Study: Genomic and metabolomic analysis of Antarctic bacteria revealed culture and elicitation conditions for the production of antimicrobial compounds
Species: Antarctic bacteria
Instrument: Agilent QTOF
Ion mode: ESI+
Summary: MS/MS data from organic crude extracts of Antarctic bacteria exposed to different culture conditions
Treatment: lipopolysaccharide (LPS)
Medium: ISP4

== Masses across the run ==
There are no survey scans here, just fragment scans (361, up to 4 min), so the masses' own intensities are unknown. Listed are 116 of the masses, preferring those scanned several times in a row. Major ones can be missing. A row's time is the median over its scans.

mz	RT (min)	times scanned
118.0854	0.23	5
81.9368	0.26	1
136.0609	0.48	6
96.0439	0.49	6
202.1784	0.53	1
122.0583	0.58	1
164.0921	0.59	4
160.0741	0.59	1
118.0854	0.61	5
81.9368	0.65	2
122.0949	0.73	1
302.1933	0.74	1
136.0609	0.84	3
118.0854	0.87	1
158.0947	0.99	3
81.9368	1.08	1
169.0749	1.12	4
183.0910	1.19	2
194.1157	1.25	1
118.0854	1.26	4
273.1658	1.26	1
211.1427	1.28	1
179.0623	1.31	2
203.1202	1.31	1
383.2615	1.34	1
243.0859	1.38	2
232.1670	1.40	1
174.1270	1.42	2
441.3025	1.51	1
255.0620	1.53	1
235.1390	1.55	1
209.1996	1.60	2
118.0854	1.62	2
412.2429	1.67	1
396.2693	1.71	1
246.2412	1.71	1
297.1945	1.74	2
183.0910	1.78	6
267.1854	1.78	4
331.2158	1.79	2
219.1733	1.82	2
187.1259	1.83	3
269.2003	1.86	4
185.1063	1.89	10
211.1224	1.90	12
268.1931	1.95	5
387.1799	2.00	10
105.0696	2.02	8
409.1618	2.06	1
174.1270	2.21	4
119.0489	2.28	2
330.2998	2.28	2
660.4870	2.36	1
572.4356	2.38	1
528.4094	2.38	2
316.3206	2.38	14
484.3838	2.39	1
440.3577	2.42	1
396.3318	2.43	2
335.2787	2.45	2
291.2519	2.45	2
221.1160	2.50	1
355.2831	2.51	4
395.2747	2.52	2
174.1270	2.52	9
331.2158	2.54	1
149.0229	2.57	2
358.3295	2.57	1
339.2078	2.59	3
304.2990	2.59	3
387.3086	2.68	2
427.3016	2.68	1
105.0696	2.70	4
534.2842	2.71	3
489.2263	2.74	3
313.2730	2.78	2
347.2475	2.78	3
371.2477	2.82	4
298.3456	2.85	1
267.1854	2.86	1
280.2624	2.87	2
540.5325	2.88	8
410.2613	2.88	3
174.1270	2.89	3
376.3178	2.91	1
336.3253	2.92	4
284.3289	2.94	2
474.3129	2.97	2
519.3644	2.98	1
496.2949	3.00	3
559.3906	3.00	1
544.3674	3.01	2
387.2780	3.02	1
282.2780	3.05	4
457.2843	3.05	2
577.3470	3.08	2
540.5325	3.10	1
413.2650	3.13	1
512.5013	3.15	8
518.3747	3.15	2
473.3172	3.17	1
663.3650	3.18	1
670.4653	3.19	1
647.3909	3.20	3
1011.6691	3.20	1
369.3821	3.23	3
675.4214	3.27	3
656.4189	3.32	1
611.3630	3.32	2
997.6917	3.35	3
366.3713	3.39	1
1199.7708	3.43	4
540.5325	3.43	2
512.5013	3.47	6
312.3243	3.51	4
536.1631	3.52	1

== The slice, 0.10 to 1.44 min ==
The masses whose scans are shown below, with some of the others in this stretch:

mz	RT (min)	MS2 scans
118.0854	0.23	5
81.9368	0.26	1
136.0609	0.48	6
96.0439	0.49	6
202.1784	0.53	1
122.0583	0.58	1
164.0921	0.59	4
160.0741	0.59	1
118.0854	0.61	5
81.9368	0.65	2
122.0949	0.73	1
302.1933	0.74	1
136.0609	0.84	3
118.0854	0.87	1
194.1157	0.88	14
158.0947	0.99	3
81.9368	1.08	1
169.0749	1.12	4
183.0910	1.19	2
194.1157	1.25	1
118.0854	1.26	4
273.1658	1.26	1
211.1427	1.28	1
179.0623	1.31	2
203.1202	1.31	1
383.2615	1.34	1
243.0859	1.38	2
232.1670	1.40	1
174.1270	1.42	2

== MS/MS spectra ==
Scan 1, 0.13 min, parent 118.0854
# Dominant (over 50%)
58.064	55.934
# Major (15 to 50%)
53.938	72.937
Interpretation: Ion formula C5H12NO2+; adduct and structure open. (p = 0.95).
Peaks: 58.064 C3H8N+

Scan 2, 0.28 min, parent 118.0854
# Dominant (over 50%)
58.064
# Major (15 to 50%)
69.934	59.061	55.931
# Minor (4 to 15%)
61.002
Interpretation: Ion formula C5H12NO2+; adduct and structure open. (p = 0.97).
Peaks: 58.064 C3H8N+

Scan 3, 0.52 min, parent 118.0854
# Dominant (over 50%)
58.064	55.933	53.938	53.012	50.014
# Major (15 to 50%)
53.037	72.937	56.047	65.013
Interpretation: Tentative composition C5H12NO2+. Some main peaks are unassigned, so the spectrum may be mixed.

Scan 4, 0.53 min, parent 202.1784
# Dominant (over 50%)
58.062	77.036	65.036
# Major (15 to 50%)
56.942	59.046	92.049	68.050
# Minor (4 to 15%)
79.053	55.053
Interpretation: Tentative composition C11H24NO2+. Some main peaks are unassigned, so the spectrum may be mixed.

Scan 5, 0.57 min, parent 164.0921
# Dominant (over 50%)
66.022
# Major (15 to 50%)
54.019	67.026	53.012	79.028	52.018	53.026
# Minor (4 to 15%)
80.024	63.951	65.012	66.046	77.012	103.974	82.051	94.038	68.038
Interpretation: Likely 6-dimethylaminopurine, CN(C)c1ncnc2nc[nH]c12 (C7H9N5, [M+H]+). (p = 0.86).
Candidates for C7H9N5 [M+H]+, with the chance of each: 6-dimethylaminopurine, CN(C)c1ncnc2nc[nH]c12, p=0.86 | none of these, p=0.14
Peaks: 52.018 C3H2N+ | 53.012 C2HN2+ | 65.012 C3HN2+ | 79.028 C4H3N2+ | 80.024 C3H2N3+ | 94.038 C4H4N3+

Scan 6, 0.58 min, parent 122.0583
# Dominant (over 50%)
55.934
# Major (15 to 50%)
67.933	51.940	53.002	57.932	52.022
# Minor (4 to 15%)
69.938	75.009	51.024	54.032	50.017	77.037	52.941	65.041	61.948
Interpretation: Ion C7H8NO+, likely [M+H]+ of C7H7NO; structure open. Some main peaks are unassigned, so the spectrum may be mixed.

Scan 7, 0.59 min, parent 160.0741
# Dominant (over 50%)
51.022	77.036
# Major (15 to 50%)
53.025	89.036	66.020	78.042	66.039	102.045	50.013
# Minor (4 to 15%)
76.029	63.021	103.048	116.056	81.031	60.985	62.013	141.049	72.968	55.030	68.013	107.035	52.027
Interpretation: Ion formula C10H10NO+; adduct and structure open. This scan alone may not settle the call. Some main peaks are unassigned, so the spectrum may be mixed.

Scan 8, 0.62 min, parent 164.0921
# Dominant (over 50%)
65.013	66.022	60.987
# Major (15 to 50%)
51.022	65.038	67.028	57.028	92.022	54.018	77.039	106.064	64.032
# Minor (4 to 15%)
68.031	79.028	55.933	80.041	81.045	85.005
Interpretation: Ion C7H10N5+, likely [M+H]+ of C7H9N5; structure open. (p = 0.91).
Candidates, with the chance of each: 6-dimethylaminopurine, CN(C)c1ncnc2nc[nH]c12 as [M+H]+, p=0.29 | 3,9-dimethyladenine, Cn1cnc2c(N)nc[n+](C)c21 as [M]+, p=0.04 | CN1C=CC=C(c2nn[nH]n2)C1 as [M+H]+ (in silico), p=0.03 | none of these, p=0.64
Peaks: 51.022 C4H3+ | 65.013 C3HN2+ | 79.028 C4H3N2+ | 81.045 C4H5N2+

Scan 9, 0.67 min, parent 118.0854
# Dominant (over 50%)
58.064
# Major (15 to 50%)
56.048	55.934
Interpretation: Ion formula C5H12NO2+; adduct and structure open. (p = 0.92).
Peaks: 58.064 C3H8N+

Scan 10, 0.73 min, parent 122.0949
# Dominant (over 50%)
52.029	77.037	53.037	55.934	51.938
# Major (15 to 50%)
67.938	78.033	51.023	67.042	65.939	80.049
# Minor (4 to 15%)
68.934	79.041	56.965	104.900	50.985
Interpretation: Tentative composition C8H12N+. This scan alone may not settle the call. (p = 0.88).
Peaks: 51.023 C4H3+ | 53.037 C4H5+ | 77.037 C6H5+ | 78.033 C5H4N+ | 80.049 C5H6N+

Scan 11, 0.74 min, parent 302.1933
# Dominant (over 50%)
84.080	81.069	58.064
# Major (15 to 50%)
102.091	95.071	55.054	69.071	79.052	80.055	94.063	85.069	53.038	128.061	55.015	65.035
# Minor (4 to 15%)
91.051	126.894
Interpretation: Ion C15H28NO5+, likely [M+H]+ of C15H27NO5; structure open. (p = 0.77).
Candidates for C15H27NO5 [M+H]+, with the chance of each: CC1(C)CC(OC(=O)CCC(=O)O)CC(C)(C)N1CCO, p=0.11 | CC1(C)CC(O)CC(C)(C)N1CCOC(=O)CCC(=O)O, p=0.04 | none of these, p=0.85
Peaks: 53.038 C4H5+ | 55.054 C4H7+ | 58.064 C3H8N+ | 69.071 C5H9+ | 81.069 C6H9+ | 84.080 C5H10N+ | 102.091 C5H12NO+

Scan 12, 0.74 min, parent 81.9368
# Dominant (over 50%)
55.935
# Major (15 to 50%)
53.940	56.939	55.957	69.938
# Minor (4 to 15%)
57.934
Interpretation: Reads as inorganic or metal-containing ion. (p = 0.80)

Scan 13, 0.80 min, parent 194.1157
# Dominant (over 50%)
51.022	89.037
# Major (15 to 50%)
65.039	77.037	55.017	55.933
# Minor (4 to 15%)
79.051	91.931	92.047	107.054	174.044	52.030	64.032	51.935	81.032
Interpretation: Ion formula C11H16NO2+; adduct and structure open. (p = 0.94).
Peaks: 51.022 C4H3+ | 55.017 C3H3O+ | 65.039 C5H5+ | 77.037 C6H5+ | 81.032 C5H5O+ | 89.037 C7H5+

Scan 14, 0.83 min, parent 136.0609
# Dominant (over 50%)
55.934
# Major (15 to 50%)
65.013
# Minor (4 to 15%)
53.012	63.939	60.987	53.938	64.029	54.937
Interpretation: Tentative composition C5H6N5+. Some main peaks are unassigned, so the spectrum may be mixed.

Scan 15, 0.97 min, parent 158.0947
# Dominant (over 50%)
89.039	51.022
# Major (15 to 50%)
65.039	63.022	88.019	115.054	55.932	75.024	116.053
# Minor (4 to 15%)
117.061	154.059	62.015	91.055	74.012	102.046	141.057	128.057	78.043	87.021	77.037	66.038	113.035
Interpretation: Ranked ion formulas (unconfirmed): C11H12N+ 0.75. If right, neutral C11H11N, [M+H]+. Assuming C11H12N+: fragment formulas: 115.054 C9H7+, 91.055 C7H7+, 89.039 C7H5+, 77.037 C6H5+, 65.039 C5H5+, 63.022 C5H3+, 51.022 C4H3+.

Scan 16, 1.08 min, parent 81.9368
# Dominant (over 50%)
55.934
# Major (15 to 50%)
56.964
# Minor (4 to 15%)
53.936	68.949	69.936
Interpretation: Reads as inorganic or metal-containing ion. (p = 0.80)

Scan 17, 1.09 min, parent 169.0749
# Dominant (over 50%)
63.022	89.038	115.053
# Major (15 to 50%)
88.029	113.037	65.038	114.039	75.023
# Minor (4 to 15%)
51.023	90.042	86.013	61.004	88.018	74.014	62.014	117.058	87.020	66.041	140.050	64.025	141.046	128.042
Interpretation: [M+H]+ of C11H8N2; best candidate, uncertain: Norharman, c1ccc2c(c1)[nH]c1cnccc12. (p = 0.53).
Candidates for C11H8N2 [M+H]+, with the chance of each: Norharman, c1ccc2c(c1)[nH]c1cnccc12, p=0.53 | C1=Cc2c[nH]c3cccc(c23)C=N1, p=0.04 | none of these, p=0.43
Peaks: 51.023 C4H3+ | 63.022 C5H3+ | 65.038 C5H5+ | 89.038 C7H5+ | 113.037 C9H5+ | 115.053 C9H7+ | 140.050 C10H6N+

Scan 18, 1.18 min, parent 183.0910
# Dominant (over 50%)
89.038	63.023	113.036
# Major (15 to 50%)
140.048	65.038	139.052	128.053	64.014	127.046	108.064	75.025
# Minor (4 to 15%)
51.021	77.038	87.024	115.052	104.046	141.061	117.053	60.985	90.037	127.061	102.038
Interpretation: Ion C12H11N2+, likely [M+H]+ of C12H10N2; structure open. This scan alone may not settle the call. (p = 0.92).
Peaks: 51.021 C4H3+ | 63.023 C5H3+ | 65.038 C5H5+ | 77.038 C6H5+ | 89.038 C7H5+ | 140.048 C10H6N+

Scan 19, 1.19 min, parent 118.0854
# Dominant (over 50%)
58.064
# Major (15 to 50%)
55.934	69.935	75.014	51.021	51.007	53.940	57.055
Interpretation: Ion formula C5H12NO2+; adduct and structure open. This scan alone may not settle the call. Some main peaks are unassigned, so the spectrum may be mixed.

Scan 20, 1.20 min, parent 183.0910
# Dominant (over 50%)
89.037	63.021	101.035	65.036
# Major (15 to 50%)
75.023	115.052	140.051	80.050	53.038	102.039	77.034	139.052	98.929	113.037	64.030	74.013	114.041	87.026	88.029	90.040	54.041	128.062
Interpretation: Ion formula C12H11N2+; adduct and structure open. This scan alone may not settle the call. Some main peaks are unassigned, so the spectrum may be mixed.

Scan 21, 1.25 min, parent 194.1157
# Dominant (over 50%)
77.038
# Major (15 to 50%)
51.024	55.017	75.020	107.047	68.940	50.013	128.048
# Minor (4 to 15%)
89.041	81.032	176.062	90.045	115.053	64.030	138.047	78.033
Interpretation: Ion C11H16NO2+, likely [M+H]+ of C11H15NO2; structure open. (p = 0.86).
Peaks: 51.024 C4H3+ | 55.017 C3H3O+ | 77.038 C6H5+ | 78.033 C5H4N+ | 81.032 C5H5O+ | 107.047 C7H7O+ | 115.053 C9H7+ | 128.048 C9H6N+

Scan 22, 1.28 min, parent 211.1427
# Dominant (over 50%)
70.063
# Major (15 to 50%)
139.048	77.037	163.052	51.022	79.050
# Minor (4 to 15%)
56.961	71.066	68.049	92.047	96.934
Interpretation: Ion formula C11H19N2O2+; adduct and structure open. This scan alone may not settle the call. Some main peaks are unassigned, so the spectrum may be mixed.

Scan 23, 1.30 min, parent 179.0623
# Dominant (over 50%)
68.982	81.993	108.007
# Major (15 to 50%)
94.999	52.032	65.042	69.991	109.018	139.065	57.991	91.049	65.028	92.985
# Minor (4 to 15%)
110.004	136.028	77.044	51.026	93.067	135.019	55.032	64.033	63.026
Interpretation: Tentative composition C9H11N2S+. This scan alone may not settle the call. Some main peaks are unassigned, so the spectrum may be mixed.

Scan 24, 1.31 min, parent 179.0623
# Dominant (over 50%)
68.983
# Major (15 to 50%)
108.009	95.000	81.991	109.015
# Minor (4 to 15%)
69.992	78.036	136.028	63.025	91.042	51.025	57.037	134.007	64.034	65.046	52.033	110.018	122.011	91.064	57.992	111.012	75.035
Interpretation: Tentative composition C9H11N2S+. This scan alone may not settle the call. Some main peaks are unassigned, so the spectrum may be mixed.

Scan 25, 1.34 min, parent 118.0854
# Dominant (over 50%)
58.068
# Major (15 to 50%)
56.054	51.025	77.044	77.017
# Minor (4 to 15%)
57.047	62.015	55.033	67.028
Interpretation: Ion formula C5H12NO2+; adduct and structure open. This scan alone may not settle the call. Some main peaks are unassigned, so the spectrum may be mixed.

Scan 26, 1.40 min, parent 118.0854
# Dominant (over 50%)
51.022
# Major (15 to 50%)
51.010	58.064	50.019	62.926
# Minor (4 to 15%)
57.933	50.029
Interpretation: Tentative composition C5H12NO2+. (p = 0.83).
Peaks: 51.022 C4H3+ | 58.064 C3H8N+

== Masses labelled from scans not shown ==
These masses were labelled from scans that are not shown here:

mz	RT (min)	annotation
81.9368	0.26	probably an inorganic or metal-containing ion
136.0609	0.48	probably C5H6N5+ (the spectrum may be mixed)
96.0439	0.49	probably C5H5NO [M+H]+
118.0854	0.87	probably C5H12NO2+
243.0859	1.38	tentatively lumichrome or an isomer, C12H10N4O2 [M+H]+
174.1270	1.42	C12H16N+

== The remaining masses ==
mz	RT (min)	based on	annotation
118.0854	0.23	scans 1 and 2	C5H12NO2+
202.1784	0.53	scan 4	tentatively C11H24NO2+ (the spectrum may be mixed)
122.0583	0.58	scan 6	probably C7H7NO [M+H]+ (the spectrum may be mixed)
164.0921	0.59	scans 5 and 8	likely 6-dimethylaminopurine, C7H9N5 [M+H]+
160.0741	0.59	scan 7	probably C10H10NO+ (the spectrum may be mixed)
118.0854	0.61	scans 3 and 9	tentatively C5H12NO2+ (the spectrum may be mixed)
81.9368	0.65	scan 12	probably an inorganic or metal-containing ion
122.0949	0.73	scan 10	tentatively C8H12N+
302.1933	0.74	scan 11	probably C15H27NO5 [M+H]+
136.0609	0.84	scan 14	tentatively C5H6N5+ (the spectrum may be mixed)
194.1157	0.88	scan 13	C11H16NO2+
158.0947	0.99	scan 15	unlabelled
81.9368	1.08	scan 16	probably an inorganic or metal-containing ion
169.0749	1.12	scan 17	tentatively Norharman, C11H8N2 [M+H]+
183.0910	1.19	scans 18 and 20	probably C12H10N2 [M+H]+
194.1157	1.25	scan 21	probably C11H15NO2 [M+H]+
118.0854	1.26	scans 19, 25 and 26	probably C5H12NO2+ (the spectrum may be mixed)
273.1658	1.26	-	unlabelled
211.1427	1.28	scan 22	probably C11H19N2O2+ (the spectrum may be mixed)
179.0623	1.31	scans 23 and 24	tentatively C9H11N2S+ (the spectrum may be mixed)
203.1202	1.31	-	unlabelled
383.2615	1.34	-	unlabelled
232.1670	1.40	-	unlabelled